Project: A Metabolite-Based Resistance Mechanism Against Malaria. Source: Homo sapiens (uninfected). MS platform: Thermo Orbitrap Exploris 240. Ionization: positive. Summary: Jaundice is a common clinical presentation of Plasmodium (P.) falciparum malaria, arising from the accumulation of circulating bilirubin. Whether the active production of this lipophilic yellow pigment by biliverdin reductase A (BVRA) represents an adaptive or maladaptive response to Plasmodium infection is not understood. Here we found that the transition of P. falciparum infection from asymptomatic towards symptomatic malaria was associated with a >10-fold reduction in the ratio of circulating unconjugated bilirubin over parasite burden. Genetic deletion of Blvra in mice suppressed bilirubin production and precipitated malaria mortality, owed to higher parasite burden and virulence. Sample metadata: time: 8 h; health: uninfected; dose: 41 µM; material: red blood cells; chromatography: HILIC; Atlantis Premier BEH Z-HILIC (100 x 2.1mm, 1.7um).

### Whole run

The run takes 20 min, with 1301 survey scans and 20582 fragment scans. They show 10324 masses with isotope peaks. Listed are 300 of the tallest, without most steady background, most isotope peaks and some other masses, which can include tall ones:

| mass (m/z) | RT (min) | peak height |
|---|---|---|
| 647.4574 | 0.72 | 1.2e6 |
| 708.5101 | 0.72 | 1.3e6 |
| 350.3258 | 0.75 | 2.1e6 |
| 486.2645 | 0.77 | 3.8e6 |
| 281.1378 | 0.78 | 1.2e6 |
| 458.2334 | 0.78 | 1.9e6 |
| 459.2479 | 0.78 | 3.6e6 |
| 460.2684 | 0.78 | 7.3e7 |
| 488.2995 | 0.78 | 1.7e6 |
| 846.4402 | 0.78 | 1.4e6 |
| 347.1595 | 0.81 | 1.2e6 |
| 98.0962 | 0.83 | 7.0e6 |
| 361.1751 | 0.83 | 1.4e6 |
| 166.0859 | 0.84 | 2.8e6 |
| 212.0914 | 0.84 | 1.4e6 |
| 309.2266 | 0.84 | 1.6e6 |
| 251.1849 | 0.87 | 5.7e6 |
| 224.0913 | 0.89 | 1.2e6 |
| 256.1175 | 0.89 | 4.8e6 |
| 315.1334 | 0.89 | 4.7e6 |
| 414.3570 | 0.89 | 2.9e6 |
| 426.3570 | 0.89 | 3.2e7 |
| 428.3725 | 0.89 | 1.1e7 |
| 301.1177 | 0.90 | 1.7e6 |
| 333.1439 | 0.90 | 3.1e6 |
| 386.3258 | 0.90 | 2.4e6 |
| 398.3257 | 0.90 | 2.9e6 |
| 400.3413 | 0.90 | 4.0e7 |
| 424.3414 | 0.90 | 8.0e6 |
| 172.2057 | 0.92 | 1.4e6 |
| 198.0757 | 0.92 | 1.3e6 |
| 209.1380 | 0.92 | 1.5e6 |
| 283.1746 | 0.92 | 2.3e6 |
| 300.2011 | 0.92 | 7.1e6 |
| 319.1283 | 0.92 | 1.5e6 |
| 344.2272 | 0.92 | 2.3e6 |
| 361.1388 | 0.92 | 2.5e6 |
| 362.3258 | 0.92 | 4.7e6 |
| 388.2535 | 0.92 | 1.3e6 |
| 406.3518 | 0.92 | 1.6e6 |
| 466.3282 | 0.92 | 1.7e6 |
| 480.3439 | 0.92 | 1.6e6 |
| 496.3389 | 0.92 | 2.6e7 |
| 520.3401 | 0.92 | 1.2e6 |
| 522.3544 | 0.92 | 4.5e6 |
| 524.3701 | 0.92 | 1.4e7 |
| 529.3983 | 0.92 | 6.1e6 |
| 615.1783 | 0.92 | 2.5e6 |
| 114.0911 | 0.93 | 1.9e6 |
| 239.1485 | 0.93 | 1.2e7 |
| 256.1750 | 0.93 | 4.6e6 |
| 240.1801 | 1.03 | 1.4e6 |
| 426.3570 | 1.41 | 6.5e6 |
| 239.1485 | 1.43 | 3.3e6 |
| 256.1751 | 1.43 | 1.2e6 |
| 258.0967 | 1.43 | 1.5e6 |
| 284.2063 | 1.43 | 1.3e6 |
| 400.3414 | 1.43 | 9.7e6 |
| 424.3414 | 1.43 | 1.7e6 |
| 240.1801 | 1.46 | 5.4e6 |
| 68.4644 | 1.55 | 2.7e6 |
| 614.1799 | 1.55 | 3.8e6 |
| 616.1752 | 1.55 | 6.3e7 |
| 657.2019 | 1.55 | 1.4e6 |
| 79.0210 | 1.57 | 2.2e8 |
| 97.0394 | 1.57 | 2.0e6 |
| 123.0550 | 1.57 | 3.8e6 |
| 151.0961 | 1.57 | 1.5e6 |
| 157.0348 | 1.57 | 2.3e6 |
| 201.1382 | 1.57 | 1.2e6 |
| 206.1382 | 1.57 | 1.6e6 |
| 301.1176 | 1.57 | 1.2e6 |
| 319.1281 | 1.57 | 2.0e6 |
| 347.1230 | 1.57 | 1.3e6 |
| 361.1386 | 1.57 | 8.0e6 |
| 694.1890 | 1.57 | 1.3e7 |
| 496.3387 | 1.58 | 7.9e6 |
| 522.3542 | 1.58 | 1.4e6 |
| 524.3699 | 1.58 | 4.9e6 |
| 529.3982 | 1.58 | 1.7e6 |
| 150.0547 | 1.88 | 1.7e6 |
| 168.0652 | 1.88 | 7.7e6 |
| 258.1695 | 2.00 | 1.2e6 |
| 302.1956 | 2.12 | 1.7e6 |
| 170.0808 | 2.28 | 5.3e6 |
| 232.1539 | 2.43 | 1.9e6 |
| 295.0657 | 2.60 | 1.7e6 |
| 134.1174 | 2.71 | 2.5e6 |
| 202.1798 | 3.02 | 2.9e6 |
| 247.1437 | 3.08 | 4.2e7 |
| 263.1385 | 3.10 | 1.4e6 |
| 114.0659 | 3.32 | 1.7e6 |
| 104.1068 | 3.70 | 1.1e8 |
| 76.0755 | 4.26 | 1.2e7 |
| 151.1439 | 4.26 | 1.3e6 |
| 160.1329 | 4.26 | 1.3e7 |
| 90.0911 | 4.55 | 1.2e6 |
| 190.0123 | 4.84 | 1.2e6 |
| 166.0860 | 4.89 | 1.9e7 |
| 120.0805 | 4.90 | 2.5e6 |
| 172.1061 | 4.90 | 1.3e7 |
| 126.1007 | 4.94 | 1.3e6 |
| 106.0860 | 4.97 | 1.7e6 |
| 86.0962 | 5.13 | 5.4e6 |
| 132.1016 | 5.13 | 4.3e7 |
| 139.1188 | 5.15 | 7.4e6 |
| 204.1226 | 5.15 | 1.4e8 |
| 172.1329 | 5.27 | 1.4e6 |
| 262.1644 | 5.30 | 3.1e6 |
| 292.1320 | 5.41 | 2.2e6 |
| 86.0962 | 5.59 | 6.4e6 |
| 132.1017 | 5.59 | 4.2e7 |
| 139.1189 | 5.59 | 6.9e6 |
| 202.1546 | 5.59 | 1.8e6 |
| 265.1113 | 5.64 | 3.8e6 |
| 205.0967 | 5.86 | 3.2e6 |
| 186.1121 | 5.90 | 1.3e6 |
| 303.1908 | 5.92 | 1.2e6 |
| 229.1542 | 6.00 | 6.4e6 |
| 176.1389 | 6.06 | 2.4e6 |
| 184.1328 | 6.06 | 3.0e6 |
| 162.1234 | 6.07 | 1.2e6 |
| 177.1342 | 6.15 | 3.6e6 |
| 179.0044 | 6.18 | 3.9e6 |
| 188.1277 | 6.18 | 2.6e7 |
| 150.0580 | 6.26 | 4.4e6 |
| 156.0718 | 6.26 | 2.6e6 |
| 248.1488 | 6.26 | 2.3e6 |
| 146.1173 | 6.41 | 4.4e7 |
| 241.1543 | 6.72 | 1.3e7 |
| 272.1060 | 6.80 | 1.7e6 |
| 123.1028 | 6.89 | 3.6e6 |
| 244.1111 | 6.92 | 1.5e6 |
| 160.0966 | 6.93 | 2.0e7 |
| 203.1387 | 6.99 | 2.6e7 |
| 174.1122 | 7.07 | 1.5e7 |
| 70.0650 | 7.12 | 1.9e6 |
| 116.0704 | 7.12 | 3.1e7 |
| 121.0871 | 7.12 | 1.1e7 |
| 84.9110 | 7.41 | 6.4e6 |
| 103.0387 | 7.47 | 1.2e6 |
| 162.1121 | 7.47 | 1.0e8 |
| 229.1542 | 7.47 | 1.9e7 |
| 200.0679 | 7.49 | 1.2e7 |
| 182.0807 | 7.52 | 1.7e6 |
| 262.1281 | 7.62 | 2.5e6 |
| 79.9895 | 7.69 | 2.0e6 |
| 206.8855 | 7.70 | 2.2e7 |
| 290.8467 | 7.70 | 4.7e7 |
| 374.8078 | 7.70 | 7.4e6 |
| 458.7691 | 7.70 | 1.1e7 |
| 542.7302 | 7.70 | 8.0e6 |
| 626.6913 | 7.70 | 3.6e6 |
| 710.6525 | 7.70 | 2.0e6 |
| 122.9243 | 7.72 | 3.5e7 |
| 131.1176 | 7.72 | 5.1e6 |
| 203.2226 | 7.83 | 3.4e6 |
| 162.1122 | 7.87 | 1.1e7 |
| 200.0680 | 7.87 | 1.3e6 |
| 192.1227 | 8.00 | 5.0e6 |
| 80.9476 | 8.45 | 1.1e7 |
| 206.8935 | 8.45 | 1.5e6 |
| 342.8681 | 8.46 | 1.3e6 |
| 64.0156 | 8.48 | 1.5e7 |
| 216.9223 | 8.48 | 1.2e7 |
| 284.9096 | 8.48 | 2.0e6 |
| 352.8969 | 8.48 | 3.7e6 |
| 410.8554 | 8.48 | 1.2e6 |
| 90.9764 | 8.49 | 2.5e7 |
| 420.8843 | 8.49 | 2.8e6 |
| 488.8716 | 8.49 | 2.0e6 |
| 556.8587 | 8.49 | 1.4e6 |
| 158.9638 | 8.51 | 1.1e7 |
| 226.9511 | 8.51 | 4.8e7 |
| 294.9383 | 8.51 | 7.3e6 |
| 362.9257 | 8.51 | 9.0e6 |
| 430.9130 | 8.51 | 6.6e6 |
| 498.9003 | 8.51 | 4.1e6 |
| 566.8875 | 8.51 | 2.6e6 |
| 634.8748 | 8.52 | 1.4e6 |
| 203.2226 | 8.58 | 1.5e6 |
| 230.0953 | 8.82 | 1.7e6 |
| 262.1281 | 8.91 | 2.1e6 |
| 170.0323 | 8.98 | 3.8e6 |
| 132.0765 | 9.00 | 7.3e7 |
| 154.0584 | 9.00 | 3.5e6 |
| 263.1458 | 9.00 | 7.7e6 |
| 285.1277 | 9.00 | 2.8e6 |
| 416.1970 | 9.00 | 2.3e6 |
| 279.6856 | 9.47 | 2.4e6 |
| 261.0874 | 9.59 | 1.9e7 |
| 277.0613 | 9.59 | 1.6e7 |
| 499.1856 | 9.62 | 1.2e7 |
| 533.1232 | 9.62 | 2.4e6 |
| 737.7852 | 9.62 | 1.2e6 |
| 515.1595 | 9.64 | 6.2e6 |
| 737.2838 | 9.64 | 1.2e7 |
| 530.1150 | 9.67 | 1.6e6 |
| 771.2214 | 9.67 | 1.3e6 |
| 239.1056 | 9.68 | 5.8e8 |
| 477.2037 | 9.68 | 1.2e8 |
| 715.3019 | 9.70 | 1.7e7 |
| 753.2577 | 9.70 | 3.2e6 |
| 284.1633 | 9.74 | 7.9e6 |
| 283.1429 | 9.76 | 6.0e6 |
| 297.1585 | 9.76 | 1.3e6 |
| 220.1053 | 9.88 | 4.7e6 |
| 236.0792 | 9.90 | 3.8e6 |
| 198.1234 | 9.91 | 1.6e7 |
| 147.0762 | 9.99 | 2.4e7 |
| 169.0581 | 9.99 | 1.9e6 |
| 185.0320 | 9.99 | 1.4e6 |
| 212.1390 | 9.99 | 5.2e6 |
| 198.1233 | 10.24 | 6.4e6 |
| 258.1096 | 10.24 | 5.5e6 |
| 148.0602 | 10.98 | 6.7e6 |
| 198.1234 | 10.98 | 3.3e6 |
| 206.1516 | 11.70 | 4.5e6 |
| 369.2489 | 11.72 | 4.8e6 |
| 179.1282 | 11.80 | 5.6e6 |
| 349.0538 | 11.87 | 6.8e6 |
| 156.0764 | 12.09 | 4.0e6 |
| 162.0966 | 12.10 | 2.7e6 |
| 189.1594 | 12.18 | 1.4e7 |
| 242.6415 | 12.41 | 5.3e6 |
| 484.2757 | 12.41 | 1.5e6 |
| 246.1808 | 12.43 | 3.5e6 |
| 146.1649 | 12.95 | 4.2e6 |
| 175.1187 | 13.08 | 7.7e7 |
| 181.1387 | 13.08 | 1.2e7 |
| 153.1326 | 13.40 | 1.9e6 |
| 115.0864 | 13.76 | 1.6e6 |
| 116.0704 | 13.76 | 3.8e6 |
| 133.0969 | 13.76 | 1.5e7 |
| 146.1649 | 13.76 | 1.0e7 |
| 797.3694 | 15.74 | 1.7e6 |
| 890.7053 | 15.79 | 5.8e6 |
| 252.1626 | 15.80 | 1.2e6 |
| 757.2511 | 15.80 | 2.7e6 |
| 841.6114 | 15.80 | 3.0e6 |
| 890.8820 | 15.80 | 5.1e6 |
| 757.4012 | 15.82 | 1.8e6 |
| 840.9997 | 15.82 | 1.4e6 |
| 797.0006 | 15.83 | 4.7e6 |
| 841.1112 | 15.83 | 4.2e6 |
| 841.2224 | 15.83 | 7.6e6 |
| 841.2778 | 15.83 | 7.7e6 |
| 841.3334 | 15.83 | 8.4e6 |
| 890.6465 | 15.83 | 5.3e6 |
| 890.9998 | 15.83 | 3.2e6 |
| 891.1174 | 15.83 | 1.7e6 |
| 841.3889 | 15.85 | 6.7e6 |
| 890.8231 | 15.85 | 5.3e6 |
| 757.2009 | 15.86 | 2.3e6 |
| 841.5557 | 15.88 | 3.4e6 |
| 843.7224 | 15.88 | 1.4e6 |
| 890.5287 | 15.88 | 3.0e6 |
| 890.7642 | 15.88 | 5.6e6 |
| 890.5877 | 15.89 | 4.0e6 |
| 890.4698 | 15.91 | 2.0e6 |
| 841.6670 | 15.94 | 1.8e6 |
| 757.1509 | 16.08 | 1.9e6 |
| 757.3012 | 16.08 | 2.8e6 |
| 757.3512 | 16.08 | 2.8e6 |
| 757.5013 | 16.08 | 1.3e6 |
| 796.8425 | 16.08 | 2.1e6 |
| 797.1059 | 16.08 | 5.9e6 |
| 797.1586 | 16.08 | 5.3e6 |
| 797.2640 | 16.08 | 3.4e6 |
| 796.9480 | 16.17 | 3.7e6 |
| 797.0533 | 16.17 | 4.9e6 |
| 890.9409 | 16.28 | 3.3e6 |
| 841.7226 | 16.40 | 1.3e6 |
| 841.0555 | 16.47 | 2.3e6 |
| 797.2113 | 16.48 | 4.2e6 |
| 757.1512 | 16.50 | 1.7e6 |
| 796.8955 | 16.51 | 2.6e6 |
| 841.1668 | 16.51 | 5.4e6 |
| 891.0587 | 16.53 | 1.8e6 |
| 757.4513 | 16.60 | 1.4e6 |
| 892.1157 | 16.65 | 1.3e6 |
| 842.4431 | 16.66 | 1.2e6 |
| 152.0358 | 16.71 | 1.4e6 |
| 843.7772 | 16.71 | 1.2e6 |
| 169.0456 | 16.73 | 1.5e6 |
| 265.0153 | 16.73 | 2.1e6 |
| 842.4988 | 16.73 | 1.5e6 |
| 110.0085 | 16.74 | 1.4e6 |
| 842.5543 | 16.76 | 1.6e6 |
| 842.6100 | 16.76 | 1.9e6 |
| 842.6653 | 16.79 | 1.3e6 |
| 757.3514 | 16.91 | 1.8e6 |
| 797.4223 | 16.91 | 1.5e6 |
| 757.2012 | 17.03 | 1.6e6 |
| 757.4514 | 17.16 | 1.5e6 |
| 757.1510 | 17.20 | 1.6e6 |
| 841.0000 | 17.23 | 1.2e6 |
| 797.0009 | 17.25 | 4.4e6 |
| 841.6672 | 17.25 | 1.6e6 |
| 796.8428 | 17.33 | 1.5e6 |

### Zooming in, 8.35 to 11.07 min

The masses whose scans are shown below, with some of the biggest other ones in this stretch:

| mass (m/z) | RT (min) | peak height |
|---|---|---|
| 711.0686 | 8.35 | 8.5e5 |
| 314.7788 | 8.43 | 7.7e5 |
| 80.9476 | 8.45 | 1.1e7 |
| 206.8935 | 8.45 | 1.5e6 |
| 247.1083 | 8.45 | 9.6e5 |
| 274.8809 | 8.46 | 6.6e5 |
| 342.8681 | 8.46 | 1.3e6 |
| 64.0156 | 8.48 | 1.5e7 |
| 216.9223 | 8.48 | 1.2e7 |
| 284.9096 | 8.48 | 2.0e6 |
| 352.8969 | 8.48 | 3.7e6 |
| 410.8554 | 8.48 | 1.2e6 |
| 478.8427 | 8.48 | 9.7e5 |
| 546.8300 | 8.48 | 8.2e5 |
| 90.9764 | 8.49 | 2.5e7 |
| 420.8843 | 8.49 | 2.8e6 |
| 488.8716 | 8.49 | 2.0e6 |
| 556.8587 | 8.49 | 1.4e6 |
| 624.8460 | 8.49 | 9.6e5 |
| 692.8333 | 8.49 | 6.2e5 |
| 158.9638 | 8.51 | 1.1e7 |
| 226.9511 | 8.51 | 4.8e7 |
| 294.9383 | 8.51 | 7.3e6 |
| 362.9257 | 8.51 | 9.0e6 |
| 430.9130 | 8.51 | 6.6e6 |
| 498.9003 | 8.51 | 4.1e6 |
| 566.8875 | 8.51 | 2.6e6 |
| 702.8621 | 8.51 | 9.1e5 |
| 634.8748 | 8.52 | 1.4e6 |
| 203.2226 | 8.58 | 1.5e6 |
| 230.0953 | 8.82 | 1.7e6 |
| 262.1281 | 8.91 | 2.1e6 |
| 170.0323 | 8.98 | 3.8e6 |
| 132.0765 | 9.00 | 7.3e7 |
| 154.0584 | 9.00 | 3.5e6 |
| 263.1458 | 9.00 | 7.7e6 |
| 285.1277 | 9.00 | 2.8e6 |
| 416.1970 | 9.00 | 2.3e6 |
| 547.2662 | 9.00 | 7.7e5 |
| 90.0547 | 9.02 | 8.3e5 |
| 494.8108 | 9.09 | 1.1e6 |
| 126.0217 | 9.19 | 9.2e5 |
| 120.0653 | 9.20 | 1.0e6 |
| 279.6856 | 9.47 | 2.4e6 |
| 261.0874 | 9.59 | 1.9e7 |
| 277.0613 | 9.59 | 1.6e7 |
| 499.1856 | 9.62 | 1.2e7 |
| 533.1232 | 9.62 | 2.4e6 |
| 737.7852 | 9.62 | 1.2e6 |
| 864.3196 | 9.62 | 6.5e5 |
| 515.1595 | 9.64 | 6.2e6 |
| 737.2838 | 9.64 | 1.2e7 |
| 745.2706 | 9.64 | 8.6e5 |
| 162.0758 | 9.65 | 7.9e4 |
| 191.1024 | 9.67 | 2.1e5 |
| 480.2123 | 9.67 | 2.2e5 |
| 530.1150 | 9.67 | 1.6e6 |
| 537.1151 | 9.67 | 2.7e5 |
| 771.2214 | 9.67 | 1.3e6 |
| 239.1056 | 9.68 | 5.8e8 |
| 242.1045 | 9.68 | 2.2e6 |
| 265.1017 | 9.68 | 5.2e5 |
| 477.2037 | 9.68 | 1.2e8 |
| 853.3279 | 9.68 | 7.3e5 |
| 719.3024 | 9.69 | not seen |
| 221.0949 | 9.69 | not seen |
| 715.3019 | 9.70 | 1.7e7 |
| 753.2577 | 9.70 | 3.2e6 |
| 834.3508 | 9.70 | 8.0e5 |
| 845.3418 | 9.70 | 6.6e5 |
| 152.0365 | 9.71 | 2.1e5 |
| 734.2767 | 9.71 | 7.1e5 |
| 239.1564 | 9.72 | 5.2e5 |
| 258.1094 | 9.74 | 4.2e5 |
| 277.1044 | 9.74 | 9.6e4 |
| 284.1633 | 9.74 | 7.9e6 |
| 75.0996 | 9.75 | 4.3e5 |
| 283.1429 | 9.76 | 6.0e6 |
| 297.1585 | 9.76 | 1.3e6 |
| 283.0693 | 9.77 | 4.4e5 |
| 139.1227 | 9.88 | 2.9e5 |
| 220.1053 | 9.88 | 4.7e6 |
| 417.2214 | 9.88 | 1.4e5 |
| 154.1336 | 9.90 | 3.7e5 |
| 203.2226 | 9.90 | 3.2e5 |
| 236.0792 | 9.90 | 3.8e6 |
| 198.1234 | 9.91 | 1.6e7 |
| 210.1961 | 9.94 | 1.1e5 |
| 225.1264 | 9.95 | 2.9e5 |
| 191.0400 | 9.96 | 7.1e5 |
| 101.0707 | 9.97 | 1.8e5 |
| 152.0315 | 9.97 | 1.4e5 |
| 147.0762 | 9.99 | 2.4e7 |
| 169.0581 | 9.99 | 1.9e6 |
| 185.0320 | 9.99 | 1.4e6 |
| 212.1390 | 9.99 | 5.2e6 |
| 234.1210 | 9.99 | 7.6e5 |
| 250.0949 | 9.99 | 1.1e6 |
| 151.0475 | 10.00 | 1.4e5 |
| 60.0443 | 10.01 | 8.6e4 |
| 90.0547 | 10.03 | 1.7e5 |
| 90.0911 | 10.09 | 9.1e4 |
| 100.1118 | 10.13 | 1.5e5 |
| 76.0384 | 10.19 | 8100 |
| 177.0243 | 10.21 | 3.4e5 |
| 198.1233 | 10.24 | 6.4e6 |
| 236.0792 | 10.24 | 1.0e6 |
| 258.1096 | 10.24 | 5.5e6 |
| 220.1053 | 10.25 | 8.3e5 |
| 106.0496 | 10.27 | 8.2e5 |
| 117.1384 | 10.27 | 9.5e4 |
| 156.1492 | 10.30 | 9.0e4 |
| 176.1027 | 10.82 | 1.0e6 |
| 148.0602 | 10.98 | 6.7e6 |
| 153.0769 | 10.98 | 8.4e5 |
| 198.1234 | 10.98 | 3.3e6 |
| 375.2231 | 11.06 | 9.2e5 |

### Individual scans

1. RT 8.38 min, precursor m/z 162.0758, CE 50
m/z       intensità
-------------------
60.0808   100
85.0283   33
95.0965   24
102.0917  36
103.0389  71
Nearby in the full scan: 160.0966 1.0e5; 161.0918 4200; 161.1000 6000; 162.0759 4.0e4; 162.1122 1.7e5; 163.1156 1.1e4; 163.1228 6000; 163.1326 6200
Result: Ion formula C6H12NO4+; adduct and structure open.
Candidates for C6H11NO4 [M+H]+, with the chance of each: 3-aminoadipic acid, NC(CCC(=O)O)CC(=O)O 5% | Aminoadipate, NC(CCCC(=O)O)C(=O)O 4% | 6-amino-4-hydroxy-6-oxohexanoic acid, NC(=O)CC(O)CCC(=O)O 4% | not listed 87%
Peak assignments: 60.0808 C3H10N+ | 85.0283 C4H5O2+ (C2H7NO2 lost) | 103.0389 C4H7O3+ (C2H5NO lost)

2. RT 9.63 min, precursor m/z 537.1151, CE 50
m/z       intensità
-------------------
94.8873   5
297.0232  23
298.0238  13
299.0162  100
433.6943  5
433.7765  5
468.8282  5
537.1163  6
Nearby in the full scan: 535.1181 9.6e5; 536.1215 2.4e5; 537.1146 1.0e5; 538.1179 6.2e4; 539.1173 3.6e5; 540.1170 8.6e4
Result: Formula candidates: C25H26ClO11+ 0.12.

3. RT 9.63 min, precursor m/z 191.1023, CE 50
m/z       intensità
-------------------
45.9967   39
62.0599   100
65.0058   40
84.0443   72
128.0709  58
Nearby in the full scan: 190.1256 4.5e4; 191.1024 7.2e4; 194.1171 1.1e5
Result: Likely formula C7H14N2O4 ([M+H]+, ion C7H15N2O4+). Likely class: Carboxylic acids and derivatives.
Candidates for C7H14N2O4 [M+H]+, with the chance of each: 2-amino-5-(1-hydroxyethylamino)-5-oxopentanoic acid, CC(O)NC(=O)CCC(N)C(=O)O 40% | n5-(2-hydroxyethyl)-l-glutamine, NC(CCC(=O)NCCO)C(=O)O 11% | not listed 49%
Peak assignments: 62.0599 C2H8NO+ | 84.0443 C4H6NO+ | 128.0709 C6H10NO2+ (CH5NO2 lost)

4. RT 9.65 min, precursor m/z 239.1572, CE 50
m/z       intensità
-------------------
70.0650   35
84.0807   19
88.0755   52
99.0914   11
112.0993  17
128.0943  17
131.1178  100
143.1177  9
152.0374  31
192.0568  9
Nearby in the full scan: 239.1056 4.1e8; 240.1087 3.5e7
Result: Fragments with one fitting formula: 99.0914 C5H11N2+, 84.0807 C5H10N+, 70.0650 C4H8N+. The spectrum may be mixed.

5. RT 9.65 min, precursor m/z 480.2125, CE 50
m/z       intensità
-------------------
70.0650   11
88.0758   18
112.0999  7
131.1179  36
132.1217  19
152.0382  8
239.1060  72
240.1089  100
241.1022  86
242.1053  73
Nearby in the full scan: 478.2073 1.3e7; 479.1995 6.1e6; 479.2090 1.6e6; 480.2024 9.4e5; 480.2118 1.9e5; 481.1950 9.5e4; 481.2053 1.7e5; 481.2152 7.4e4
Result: Fragments with one fitting formula: 131.1179 C6H15N2O+, 88.0758 C4H10NO+, 70.0650 C4H8N+. The spectrum may be mixed.

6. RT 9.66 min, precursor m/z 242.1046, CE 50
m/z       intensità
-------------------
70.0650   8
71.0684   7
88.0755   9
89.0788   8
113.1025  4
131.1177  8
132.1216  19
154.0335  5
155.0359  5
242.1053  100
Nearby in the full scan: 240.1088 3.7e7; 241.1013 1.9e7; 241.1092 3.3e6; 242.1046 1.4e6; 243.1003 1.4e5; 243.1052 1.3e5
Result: Fragments with one fitting formula: 88.0755 C4H10NO+, 70.0650 C4H8N+.

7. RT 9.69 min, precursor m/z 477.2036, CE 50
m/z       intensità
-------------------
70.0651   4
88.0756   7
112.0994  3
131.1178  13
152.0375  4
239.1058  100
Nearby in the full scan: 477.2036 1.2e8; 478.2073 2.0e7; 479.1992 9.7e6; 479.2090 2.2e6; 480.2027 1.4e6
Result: Ion formula C16H37N4O8S2+; adduct and structure open. Likely class: Diazinanes.
Peak assignments: 88.0756 C4H10NO+ | 131.1178 C6H15N2O+

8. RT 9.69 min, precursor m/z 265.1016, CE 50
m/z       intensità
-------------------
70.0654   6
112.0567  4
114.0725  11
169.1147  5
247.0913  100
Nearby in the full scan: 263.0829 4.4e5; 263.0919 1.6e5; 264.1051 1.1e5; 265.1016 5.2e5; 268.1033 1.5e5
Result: Precursor loses H2O to 247.0913. Fragments with one fitting formula: 70.0654 C4H8N+.

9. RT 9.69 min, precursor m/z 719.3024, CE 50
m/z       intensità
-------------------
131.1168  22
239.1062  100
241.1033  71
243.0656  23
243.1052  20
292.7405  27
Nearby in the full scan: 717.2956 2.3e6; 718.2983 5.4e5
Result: No confident match or formula.

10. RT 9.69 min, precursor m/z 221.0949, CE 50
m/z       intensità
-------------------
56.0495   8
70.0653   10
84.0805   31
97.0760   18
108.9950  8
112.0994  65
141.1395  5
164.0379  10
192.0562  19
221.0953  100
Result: Tentatively 4-(2-Hydroxyethyl)-1-piperazineethanesulfonic acid, O=S(=O)(O)CCN1CCN(CCO)CC1 (C8H18N2O4S, [M+H-H2O]+). Likely class: Diazinanes.
Candidates, with the chance of each: 4-(2-Hydroxyethyl)-1-piperazineethanesulfonic acid, O=S(=O)(O)CCN1CCN(CCO)CC1 as [M+H-H2O]+ 66% | C=CN1CCN(CCS(=O)(=O)O)CC1 as [M+H]+ (in silico) 3% | not listed 31%
Peak assignments: 56.0495 C3H6N+ | 70.0653 C4H8N+ | 84.0805 C5H10N+ | 97.0760 C5H9N2+ | 108.9950 C2H5O3S+ | 141.1395 C8H17N2+ (SO3 lost) | 164.0379 C5H10NO3S+ (C3H7N lost) | 221.0953 C8H17N2O3S+ (precursor)

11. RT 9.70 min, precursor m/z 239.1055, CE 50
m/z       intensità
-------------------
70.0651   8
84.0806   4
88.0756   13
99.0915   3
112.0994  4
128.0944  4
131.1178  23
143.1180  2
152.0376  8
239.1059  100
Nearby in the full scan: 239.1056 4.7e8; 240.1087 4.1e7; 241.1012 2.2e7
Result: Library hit: 4-(2-Hydroxyethyl)-1-piperazineethanesulfonic acid; C8H18N2O4S; [M+H]+; O=S(=O)([O-])CCN1CC[NH+](CCO)CC1. (Organoheterocyclic compounds / Diazinanes).
Peak assignments: 70.0651 C4H8N+ | 84.0806 C5H10N+ | 88.0756 C4H10NO+ | 99.0915 C5H11N2+ | 131.1178 C6H15N2O+ | 143.1180 C7H15N2O+ (CH4O3S lost) | 152.0376 C4H10NO3S+ (C4H9NO lost) | 239.1059 C8H19N2O4S+ (precursor)

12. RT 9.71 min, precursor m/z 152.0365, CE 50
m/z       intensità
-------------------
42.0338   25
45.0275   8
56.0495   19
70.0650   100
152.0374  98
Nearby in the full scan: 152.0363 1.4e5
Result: Likely formula C4H9NO3S ([M+H]+, ion C4H10NO3S+).
Peak assignments: 42.0338 C2H4N+ | 56.0495 C3H6N+ (CH4O3S lost) | 70.0650 C4H8N+ (H2O3S lost) | 152.0374 C4H10NO3S+ (precursor)

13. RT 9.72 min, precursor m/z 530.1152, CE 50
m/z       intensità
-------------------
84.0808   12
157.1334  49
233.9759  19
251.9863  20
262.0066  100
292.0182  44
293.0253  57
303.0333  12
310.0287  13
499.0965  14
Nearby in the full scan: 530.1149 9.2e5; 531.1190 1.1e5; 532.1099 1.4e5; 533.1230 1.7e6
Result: Fragments with one fitting formula: 157.1334 C8H17N2O+, 84.0808 C5H10N+.

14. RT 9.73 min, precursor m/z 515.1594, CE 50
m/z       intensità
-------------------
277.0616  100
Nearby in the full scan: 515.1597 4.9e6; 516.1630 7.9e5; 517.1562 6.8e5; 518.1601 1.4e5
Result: Appears at about the same time as scan 11, and together they fit one molecule, C8H18N2O4S, as [M+H]+ there and [2M+K]+ here. The ion is then C16H36KN4O8S2+.

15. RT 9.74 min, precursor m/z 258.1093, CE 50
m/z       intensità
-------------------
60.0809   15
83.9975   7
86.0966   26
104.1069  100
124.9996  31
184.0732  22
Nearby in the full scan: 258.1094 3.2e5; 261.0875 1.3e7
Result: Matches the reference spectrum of Glycero-3-phosphocholine. Formula C8H20NO6P, ion [M+H]+, structure C[N+](C)(C)CCOP(=O)([O-])OCC(O)CO. Belongs to Glycerophospholipids.
Peak assignments: 60.0809 C3H10N+ | 86.0966 C5H12N+ | 104.1069 C5H14NO+ | 124.9996 C2H6O4P+ | 184.0732 C5H15NO4P+ (C3H6O2 lost)

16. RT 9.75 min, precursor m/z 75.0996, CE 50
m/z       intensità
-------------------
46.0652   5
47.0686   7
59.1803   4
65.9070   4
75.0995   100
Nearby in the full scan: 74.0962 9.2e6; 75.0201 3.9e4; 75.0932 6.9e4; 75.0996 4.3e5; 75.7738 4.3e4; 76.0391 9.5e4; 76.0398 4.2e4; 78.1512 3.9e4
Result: Ion formula C4H12N+; adduct and structure open. The selected precursor is its M+1 isotope peak.

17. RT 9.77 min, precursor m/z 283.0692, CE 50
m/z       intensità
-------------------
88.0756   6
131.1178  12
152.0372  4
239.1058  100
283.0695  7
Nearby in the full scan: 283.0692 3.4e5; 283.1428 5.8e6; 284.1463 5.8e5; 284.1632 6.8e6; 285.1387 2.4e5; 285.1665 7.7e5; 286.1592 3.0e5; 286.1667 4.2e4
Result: Fragments with one fitting formula: 131.1178 C6H15N2O+, 88.0756 C4H10NO+. The spectrum may be mixed.

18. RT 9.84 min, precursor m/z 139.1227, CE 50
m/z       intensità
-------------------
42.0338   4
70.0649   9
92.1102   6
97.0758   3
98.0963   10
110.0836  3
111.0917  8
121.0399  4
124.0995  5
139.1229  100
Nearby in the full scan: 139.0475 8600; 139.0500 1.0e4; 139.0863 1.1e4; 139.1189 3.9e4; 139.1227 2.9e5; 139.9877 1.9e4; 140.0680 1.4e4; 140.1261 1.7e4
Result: Ion formula C8H15N2+; adduct and structure open.
Peak assignments: 42.0338 C2H4N+ (C6H11N lost) | 70.0649 C4H8N+ (C4H7N lost) | 97.0758 C5H9N2+ (C3H6 lost) | 98.0963 C6H12N+ (C2H3N lost) | 111.0917 C6H11N2+ (C2H4 lost) | 139.1229 C8H15N2+ (precursor)

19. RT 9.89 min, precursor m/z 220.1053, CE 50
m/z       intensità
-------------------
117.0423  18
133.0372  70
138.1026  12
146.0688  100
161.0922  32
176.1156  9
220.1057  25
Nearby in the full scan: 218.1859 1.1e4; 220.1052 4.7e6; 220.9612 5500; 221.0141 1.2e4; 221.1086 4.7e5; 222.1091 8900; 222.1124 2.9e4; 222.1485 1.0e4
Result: Tentatively Hercynine, C[N+](C)(C)C(Cc1cnc[nH]1)C(=O)[O-] (C9H15N3O2, [M+Na]+). Likely class: Carboxylic acids and derivatives.
Candidates for C9H15N3O2 [M+Na]+, with the chance of each: Hercynine, C[N+](C)(C)C(Cc1cnc[nH]1)C(=O)[O-] 58% | not listed 42%
Peak assignments: 117.0423 C5H6N2Na+ | 133.0372 C5H6N2NaO+ (C4H9NO lost) | 138.1026 C7H12N3+ (C2H3NaO2 lost) | 146.0688 C6H9N3Na+ (C3H6O2 lost) | 176.1156 C8H15N3Na+ (CO2 lost) | 220.1057 C9H15N3NaO2+ (precursor)

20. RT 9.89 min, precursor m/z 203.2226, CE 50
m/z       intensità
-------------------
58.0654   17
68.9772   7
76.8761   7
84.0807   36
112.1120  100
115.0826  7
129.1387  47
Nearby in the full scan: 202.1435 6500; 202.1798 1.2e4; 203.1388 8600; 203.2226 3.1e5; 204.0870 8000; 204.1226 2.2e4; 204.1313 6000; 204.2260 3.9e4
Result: Best structure, with high confidence: Spermine, NCCCNCCCCNCCCN (C10H26N4, [M+H]+). Much of the strong signal is not assigned to this ion.

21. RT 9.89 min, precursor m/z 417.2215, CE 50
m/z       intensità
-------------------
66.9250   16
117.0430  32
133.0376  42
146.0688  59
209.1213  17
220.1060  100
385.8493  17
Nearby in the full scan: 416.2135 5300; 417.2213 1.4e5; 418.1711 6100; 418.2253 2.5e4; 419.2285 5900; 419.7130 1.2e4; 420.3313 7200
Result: Elutes with scan 19, and together they fit one molecule, C9H15N3O2, as [M+Na]+ there and [2M+Na]+ here. Tentatively Hercynine, C[N+](C)(C)C(Cc1cnc[nH]1)C(=O)[O-] (C9H15N3O2, [2M+Na]+). Likely class: Carboxylic acids and derivatives. Another ion of the same compound would help confirm this.
Peak assignments: 117.0430 C5H6N2Na+ | 133.0376 C5H6N2NaO+ | 146.0688 C6H9N3Na+ | 220.1060 C9H15N3NaO2+

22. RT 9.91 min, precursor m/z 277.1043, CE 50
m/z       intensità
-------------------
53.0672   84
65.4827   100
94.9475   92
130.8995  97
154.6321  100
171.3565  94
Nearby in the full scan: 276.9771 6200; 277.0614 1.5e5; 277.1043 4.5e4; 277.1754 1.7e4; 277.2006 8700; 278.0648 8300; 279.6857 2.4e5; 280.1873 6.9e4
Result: Tentative composition C10H22KO6+. Another ion of the same compound would help confirm this. Much of the strong signal is not assigned to this ion. The spectrum may be mixed.

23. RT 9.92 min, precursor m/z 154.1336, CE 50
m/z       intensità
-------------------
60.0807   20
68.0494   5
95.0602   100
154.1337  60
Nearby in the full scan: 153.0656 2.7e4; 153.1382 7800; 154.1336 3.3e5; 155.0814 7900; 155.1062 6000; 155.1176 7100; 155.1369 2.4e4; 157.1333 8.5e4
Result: Ion formula C8H16N3+; adduct and structure open. May be an in-source fragment.
Peak assignments: 60.0807 C3H10N+ (C5H6N2 lost) | 68.0494 C4H6N+ (C4H10N2 lost) | 95.0602 C5H7N2+ (C3H9N lost) | 154.1337 C8H16N3+ (precursor)

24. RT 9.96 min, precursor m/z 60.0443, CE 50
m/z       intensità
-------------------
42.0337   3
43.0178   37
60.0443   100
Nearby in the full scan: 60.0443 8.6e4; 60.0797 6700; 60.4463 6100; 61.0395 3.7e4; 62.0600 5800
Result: Ion formula C2H6NO+; adduct and structure open. Likely class: Carboximidic acids and derivatives.
Peak assignments: 42.0337 C2H4N+ (H2O lost) | 43.0178 C2H3O+ (NH3 lost) | 60.0443 C2H6NO+ (precursor)

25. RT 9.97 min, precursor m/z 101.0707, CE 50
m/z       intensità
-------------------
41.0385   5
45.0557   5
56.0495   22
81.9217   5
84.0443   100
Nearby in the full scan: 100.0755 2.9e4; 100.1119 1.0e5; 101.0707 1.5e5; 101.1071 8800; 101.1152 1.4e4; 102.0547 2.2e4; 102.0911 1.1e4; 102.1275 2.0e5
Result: Ion formula C4H9N2O+; adduct and structure open.
Peak assignments: 41.0385 C3H5+ (CH4N2O lost) | 56.0495 C3H6N+ (CH3NO lost) | 84.0443 C4H6NO+ (NH3 lost)

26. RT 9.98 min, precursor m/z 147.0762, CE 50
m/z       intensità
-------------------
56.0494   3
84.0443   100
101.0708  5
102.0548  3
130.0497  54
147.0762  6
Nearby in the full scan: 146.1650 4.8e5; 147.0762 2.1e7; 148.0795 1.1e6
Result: [M+H]+, C5H10N2O3, N=C(O)CCC(N)C(=O)O, Glutamine [level 2]. Compound class: Organic acids and derivatives > Carboxylic acids and derivatives.
Peak assignments: 56.0494 C3H6N+ (C2H5NO3 lost) | 84.0443 C4H6NO+ (CH5NO2 lost) | 101.0708 C4H9N2O+ (CH2O2 lost) | 102.0548 C4H8NO2+ (CH3NO lost) | 130.0497 C5H8NO3+ (NH3 lost) | 147.0762 C5H11N2O3+ (precursor)

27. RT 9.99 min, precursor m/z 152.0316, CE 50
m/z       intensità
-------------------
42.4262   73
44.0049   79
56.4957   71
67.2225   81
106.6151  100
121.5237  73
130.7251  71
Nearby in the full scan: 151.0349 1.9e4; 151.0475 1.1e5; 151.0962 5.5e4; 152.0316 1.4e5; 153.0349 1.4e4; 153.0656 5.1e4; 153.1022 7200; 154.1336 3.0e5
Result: Ion formula C5H7NNaO3+; adduct and structure open. Another ion of the same compound would help confirm this. Much of the strong signal is not assigned to this ion.

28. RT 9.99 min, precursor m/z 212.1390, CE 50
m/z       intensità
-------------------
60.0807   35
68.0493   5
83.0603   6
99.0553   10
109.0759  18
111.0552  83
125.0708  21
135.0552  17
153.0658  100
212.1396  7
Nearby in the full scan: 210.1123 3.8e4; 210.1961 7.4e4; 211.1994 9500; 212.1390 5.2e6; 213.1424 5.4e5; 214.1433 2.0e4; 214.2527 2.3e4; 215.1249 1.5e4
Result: Ion formula C10H18N3O2+; adduct and structure open.
Peak assignments: 60.0807 C3H10N+ | 68.0493 C4H6N+ | 83.0603 C4H7N2+ | 99.0553 C4H7N2O+ | 109.0759 C6H9N2+ | 111.0552 C5H7N2O+ | 125.0708 C6H9N2O+ (C4H9NO lost) | 135.0552 C7H7N2O+ | 153.0658 C7H9N2O2+ (C3H9N lost) | 212.1396 C10H18N3O2+ (precursor)

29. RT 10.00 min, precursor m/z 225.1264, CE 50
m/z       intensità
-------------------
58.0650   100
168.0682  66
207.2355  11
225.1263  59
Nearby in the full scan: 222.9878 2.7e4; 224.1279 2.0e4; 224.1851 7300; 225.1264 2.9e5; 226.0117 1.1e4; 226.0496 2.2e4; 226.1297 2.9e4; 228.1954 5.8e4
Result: Ion formula C8H21N2O3S+; adduct and structure open.
Peak assignments: 58.0650 C3H8N+ | 168.0682 C5H14NO3S+ (C3H7N lost) | 225.1263 C8H21N2O3S+ (precursor)

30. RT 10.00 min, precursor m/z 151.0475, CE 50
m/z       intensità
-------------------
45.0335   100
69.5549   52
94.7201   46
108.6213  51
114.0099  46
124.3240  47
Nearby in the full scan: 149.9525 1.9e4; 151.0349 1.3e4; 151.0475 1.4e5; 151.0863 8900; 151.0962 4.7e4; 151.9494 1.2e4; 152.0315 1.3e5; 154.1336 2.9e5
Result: Tentative composition C5H8N2NaO2+. Another ion of the same compound would help confirm this. Much of the strong signal is not assigned to this ion.

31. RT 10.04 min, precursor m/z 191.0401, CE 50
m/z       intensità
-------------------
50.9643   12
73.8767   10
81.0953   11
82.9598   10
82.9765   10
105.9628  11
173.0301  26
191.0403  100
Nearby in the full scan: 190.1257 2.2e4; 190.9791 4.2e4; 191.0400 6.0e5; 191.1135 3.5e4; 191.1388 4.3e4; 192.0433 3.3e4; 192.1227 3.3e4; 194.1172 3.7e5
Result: Elutes with scan 26, and the two masses fit one molecule, C5H10N2O3, as [M+H]+ there and [M+2Na-H]+ here. Going by this scan only: Likely inorganic or metal-containing ion.

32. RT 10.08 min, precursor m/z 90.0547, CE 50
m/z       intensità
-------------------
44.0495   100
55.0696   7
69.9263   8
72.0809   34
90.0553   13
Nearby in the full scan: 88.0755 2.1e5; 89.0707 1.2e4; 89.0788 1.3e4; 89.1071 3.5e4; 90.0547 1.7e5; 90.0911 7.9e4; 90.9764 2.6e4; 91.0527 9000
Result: Likely formula C3H7NO2 ([M+H]+, ion C3H8NO2+).
Candidates for C3H7NO2 [M+H]+, with the chance of each: Sarcosine, CNCC(=O)O 34% | beta-Alanine, NCCC(=O)O 4% | not listed 62%
Peak assignments: 44.0495 C2H6N+ (CH2O2 lost) | 90.0553 C3H8NO2+ (precursor)

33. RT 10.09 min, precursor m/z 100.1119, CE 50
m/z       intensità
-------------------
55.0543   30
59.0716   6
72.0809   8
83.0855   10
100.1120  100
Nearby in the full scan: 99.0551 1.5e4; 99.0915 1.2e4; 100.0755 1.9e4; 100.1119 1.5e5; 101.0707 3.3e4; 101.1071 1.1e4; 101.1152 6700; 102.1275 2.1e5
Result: Likely formula C6H13N ([M+H]+, ion C6H14N+). Likely class: Organonitrogen compounds.
Candidates for C6H13N [M+H]+, with the chance of each: Cyclohexylamine, NC1CCCCC1 18% | 2-ethylbut-3-en-1-amine, C=CC(CC)CN 7% | Hexamethyleneimine, C1CCCNCC1 5% | not listed 70%
Peak assignments: 55.0543 C4H7+ (C2H7N lost) | 72.0809 C4H10N+ (C2H4 lost) | 83.0855 C6H11+ (NH3 lost) | 100.1120 C6H14N+ (precursor)

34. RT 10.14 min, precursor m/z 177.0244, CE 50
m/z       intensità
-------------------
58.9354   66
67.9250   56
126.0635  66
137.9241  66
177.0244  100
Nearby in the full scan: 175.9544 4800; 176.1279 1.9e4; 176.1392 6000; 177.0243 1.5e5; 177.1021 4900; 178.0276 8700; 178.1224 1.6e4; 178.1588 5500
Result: Likely inorganic or metal-containing ion.

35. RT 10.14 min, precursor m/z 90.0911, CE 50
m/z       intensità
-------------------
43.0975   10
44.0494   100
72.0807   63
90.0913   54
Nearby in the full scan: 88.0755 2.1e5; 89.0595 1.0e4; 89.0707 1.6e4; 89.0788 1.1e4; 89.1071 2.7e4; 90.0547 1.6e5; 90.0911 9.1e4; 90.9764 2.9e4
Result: Likely formula C4H11NO ([M+H]+, ion C4H12NO+). Likely class: Organonitrogen compounds. The spectrum may be mixed.
Candidates for C4H11NO [M+H]+, with the chance of each: 2-(ethylamino)ethanol, CCNCCO 27% | Dimethylethanolamine, CN(C)CCO 25% | 3-(methylamino)propan-1-ol, CNCCCO 5% | not listed 43%
Peak assignments: 44.0494 C2H6N+ (C2H6O lost) | 72.0807 C4H10N+ (H2O lost) | 90.0913 C4H12NO+ (precursor)

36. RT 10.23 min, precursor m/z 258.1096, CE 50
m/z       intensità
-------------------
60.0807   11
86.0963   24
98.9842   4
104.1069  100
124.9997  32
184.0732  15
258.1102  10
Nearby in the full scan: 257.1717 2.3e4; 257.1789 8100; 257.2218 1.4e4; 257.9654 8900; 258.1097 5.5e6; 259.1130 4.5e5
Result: Putatively Glycero-3-phosphocholine (C8H20NO6P, [M+H]+): C[N+](C)(C)CCOP(=O)([O-])OCC(O)CO. Belongs to Lipids and lipid-like molecules > Glycerophospholipids.
Peak assignments: 60.0807 C3H10N+ | 86.0963 C5H12N+ | 98.9842 H4O4P+ | 104.1069 C5H14NO+ | 124.9997 C2H6O4P+ | 184.0732 C5H15NO4P+ (C3H6O2 lost) | 258.1102 C8H21NO6P+ (precursor)

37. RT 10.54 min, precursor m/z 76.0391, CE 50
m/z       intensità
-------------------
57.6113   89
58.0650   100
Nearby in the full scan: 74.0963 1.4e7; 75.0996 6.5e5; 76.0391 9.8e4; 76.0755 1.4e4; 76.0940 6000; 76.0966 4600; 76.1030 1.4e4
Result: Tentative composition C2H6NO2+. A better scan would help confirm this. Much of the strong signal is not assigned to this ion.

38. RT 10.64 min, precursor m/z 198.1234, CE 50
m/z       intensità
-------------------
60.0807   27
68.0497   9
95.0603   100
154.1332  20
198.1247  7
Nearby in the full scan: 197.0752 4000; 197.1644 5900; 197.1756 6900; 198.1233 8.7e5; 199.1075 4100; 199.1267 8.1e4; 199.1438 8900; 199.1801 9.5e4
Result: [M+H]+ of C9H15N3O2, probably Hercynine, C[N+](C)(C)C(Cc1cnc[nH]1)C(=O)[O-]. Likely class: Carboxylic acids and derivatives.
Candidates for C9H15N3O2 [M+H]+, with the chance of each: Hercynine, C[N+](C)(C)C(Cc1cnc[nH]1)C(=O)[O-] 71% | not listed 29%
Peak assignments: 60.0807 C3H10N+ protonated trimethylamine | 68.0497 C4H6N+ | 95.0603 C5H7N2+ | 154.1332 C8H16N3+ (CO2 lost) | 198.1247 C9H16N3O2+ (precursor)

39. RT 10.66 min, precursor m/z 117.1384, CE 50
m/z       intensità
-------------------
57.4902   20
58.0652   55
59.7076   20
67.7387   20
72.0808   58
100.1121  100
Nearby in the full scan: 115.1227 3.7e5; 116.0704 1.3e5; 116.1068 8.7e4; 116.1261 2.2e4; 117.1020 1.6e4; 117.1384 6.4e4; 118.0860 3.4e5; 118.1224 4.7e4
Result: Likely formula C6H16N2 ([M+H]+, ion C6H17N2+). Likely class: Organonitrogen compounds.
Peak assignments: 58.0652 C3H8N+ (C3H9N lost) | 72.0808 C4H10N+ (C2H7N lost) | 100.1121 C6H14N+ (NH3 lost)

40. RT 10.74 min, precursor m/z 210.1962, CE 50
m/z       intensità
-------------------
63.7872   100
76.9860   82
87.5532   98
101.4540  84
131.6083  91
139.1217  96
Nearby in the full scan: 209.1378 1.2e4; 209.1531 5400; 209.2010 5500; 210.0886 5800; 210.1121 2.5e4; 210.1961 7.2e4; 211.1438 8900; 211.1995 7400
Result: Ion formula C12H24N3+; adduct and structure open. A better scan would help confirm this. Much of the strong signal is not assigned to this ion.

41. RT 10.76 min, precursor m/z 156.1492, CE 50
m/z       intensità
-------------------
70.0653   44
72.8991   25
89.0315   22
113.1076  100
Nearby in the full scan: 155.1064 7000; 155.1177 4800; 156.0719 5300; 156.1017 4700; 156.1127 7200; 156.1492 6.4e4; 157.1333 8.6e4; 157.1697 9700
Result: Likely formula C8H17N3 ([M+H]+, ion C8H18N3+).
Peak assignments: 70.0653 C4H8N+ (C4H10N2 lost) | 113.1076 C6H13N2+ (C2H5N lost)

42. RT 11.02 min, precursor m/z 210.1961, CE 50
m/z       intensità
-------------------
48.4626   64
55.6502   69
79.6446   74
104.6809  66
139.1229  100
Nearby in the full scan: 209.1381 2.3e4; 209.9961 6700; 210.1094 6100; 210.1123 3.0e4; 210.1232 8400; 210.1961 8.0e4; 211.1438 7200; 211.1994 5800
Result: Ion formula C12H24N3+; adduct and structure open. A better scan would help confirm this. Much of the strong signal is not assigned to this ion.

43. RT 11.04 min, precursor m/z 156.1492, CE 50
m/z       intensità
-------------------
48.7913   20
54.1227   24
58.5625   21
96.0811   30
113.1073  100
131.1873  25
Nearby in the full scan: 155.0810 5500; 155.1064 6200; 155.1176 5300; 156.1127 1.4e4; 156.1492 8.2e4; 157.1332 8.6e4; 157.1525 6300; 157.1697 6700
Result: Likely formula C8H17N3 ([M+H]+, ion C8H18N3+).
Peak assignments: 96.0811 C6H10N+ (C2H8N2 lost) | 113.1073 C6H13N2+ (C2H5N lost)

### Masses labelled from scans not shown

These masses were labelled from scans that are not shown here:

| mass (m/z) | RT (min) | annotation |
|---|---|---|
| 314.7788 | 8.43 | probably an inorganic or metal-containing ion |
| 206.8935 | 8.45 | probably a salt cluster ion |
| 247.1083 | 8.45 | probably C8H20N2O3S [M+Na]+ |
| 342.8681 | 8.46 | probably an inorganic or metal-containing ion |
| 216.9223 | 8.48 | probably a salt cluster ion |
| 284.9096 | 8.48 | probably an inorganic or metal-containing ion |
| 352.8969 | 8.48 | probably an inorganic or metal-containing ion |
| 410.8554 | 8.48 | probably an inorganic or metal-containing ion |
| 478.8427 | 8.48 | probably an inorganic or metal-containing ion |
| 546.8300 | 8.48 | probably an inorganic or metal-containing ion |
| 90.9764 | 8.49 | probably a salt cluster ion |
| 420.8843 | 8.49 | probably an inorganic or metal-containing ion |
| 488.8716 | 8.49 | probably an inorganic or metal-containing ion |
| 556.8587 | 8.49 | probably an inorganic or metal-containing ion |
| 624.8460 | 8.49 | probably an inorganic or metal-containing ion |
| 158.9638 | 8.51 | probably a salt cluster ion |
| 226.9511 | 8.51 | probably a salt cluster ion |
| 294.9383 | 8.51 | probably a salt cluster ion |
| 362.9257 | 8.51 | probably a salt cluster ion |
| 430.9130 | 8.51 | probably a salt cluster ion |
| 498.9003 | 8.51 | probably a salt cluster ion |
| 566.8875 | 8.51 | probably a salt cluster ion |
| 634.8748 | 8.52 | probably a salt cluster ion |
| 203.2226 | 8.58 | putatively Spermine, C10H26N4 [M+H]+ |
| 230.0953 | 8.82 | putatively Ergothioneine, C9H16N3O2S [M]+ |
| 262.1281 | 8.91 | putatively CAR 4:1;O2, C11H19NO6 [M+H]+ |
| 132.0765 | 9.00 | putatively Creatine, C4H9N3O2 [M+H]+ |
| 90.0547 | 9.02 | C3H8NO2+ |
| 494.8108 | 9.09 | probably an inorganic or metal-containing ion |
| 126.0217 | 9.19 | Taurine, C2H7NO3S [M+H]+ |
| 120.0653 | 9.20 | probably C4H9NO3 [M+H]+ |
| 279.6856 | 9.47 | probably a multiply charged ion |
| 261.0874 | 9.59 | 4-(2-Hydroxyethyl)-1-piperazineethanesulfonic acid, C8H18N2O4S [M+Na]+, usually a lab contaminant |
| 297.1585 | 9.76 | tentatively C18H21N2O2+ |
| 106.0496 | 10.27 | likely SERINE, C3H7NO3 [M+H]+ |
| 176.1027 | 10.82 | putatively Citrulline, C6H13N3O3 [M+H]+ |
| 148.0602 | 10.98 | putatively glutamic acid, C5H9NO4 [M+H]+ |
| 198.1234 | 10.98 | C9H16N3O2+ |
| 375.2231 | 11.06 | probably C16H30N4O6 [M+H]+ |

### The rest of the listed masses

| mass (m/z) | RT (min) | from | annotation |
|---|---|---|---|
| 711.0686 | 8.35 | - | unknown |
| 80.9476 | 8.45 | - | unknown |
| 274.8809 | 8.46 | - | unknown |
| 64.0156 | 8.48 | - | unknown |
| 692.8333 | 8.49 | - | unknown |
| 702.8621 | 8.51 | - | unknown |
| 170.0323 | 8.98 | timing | probably [M+K]+ of the molecule that gives 132.0765 (putatively Creatine) |
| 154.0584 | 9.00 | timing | probably [M+Na]+ of the molecule that gives 132.0765 (putatively Creatine) |
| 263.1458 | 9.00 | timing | probably [2M+H]+ of the molecule that gives 132.0765 (putatively Creatine) |
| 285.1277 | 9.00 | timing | probably [2M+Na]+ of the molecule that gives 132.0765 (putatively Creatine) |
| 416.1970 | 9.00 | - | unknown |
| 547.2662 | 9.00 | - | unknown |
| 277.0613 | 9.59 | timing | probably [M+K]+ of the molecule that gives 261.0874 (C8H18N2O4S), usually a lab contaminant |
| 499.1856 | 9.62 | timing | probably [2M+Na]+ of the molecule that gives 261.0874 (C8H18N2O4S), usually a lab contaminant |
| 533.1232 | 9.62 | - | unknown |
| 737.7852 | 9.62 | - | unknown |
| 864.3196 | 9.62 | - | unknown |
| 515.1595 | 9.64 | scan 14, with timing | probably [2M+K]+ of the molecule that gives 239.1056 (C8H18N2O4S), usually a lab contaminant |
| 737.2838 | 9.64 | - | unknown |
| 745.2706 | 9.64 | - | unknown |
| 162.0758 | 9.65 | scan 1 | C6H12NO4+ |
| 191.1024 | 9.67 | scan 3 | probably C7H14N2O4 [M+H]+ |
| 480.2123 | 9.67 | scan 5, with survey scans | probably an isotope peak of 477.2037 |
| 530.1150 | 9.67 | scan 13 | unknown |
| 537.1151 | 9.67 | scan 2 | unknown |
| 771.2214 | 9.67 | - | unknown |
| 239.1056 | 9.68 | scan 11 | putatively 4-(2-Hydroxyethyl)-1-piperazineethanesulfonic acid, C8H18N2O4S [M+H]+, usually a lab contaminant |
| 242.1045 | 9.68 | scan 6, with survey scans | probably an isotope peak of 239.1056 |
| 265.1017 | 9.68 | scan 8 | unknown |
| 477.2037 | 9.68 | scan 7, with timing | probably [2M+H]+ of the molecule that gives 239.1056 (C8H18N2O4S), usually a lab contaminant |
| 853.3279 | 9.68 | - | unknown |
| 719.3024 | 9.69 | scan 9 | unknown |
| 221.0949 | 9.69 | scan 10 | tentatively 4-(2-Hydroxyethyl)-1-piperazineethanesulfonic acid, C8H18N2O4S [M+H-H2O]+, usually a lab contaminant (not in the survey scan, so doubtful) |
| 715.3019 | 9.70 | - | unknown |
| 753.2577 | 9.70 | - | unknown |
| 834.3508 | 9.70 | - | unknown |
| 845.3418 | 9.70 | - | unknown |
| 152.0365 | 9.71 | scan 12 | probably C4H9NO3S [M+H]+ |
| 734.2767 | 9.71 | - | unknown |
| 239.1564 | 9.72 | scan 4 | unknown |
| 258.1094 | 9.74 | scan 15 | putatively Glycero-3-phosphocholine, C8H20NO6P [M+H]+ |
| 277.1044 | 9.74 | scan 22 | tentatively C10H22KO6+ (the spectrum may be mixed) |
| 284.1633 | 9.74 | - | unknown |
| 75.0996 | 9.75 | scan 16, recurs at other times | perhaps an isotope peak of C4H12N+ (perhaps background, or a peak's tail) |
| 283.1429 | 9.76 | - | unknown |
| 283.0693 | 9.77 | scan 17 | unknown |
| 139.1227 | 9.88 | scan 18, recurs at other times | C8H15N2+ (perhaps background, or a peak's tail) |
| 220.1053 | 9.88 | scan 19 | tentatively Hercynine, C9H15N3O2 [M+Na]+ |
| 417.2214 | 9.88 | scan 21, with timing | probably [2M+Na]+ of the molecule that gives 220.1053 (tentatively Hercynine) |
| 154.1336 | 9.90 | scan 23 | C8H16N3+ |
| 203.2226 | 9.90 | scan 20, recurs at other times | likely Spermine, C10H26N4 [M+H]+ (the spectrum may be mixed) (perhaps background, or a peak's tail) |
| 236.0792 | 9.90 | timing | probably [M+K]+ of the molecule that gives 220.1053 (tentatively Hercynine) |
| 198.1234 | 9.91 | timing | probably [M+H]+ of the molecule that gives 220.1053 (tentatively Hercynine) |
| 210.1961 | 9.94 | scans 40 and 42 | probably C12H24N3+ (the spectrum may be mixed) |
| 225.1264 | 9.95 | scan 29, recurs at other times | C8H21N2O3S+ (perhaps background, or a peak's tail) |
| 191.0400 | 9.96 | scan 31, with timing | probably [M+2Na-H]+ of the molecule that gives 147.0762 (putatively Glutamine) |
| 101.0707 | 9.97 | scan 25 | C4H9N2O+ |
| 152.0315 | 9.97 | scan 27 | probably C5H7NNaO3+ (the spectrum may be mixed) |
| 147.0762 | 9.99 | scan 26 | putatively Glutamine, C5H10N2O3 [M+H]+ |
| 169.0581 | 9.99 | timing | probably [M+Na]+ of the molecule that gives 147.0762 (putatively Glutamine) |
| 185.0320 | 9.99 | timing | probably [M+K]+ of the molecule that gives 147.0762 (putatively Glutamine) |
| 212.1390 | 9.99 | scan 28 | C10H18N3O2+, which with 234.1210 and 250.0949 fits [M+H]+ of C10H17N3O2 |
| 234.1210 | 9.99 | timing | probably [M+Na]+ of the molecule that gives 212.1390 (C10H17N3O2) |
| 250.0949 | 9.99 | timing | probably [M+K]+ of the molecule that gives 212.1390 (C10H17N3O2) |
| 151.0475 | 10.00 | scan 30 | tentatively C5H8N2NaO2+ (the spectrum may be mixed) |
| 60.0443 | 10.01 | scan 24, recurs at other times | C2H6NO+ (perhaps background, or a peak's tail) |
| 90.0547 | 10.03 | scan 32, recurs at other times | probably C3H7NO2 [M+H]+ (perhaps background, or a peak's tail) |
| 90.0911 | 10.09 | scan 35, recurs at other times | probably C4H11NO [M+H]+ (the spectrum may be mixed) (perhaps background, or a peak's tail) |
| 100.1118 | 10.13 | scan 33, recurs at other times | probably C6H13N [M+H]+ (perhaps background, or a peak's tail) |
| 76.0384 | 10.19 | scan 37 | tentatively C2H6NO2+ (the spectrum may be mixed) |
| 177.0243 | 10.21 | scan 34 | probably an inorganic or metal-containing ion |
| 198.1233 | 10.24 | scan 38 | likely Hercynine, C9H15N3O2 [M+H]+ |
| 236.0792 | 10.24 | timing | probably [M+K]+ of the molecule that gives 198.1233 (likely Hercynine) |
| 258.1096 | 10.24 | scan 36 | putatively Glycero-3-phosphocholine, C8H20NO6P [M+H]+ |
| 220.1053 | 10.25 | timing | probably [M+Na]+ of the molecule that gives 198.1233 (likely Hercynine) |
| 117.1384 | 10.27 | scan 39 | probably C6H16N2 [M+H]+ |
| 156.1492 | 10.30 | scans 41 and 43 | probably C8H17N3 [M+H]+ |
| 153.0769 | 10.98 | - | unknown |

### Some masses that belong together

- At 9.00 min, 5 masses probably come from one molecule, putatively Creatine (C4H9N3O2): 132.0765 [M+H]+, 154.0584 [M+Na]+, 170.0323 [M+K]+, 263.1458 [2M+H]+ and 285.1277 [2M+Na]+.
- At 9.59 min, 3 masses probably come from one molecule, 4-(2-Hydroxyethyl)-1-piperazineethanesulfonic acid (C8H18N2O4S), usually a lab contaminant: 261.0874 [M+Na]+, 277.0613 [M+K]+ and 499.1856 [2M+Na]+.
- At 9.68 min, 3 masses probably come from one molecule, putatively 4-(2-Hydroxyethyl)-1-piperazineethanesulfonic acid (C8H18N2O4S), usually a lab contaminant: 239.1056 [M+H]+, 477.2037 [2M+H]+ and 515.1595 [2M+K]+.
- At 9.88 min, 4 masses probably come from one molecule, tentatively Hercynine (C9H15N3O2): 220.1053 [M+Na]+, 198.1234 [M+H]+, 236.0792 [M+K]+ and 417.2214 [2M+Na]+.
- At 9.99 min, 4 masses probably come from one molecule, putatively Glutamine (C5H10N2O3): 147.0762 [M+H]+, 169.0581 [M+Na]+, 185.0320 [M+K]+ and 191.0400 [M+2Na-H]+.
- At 9.99 min, 3 masses probably come from one molecule, C10H17N3O2: 212.1390 [M+H]+, 234.1210 [M+Na]+ and 250.0949 [M+K]+.
- At 10.24 min, 3 masses probably come from one molecule, likely Hercynine (C9H15N3O2): 198.1233 [M+H]+, 220.1053 [M+Na]+ and 236.0792 [M+K]+.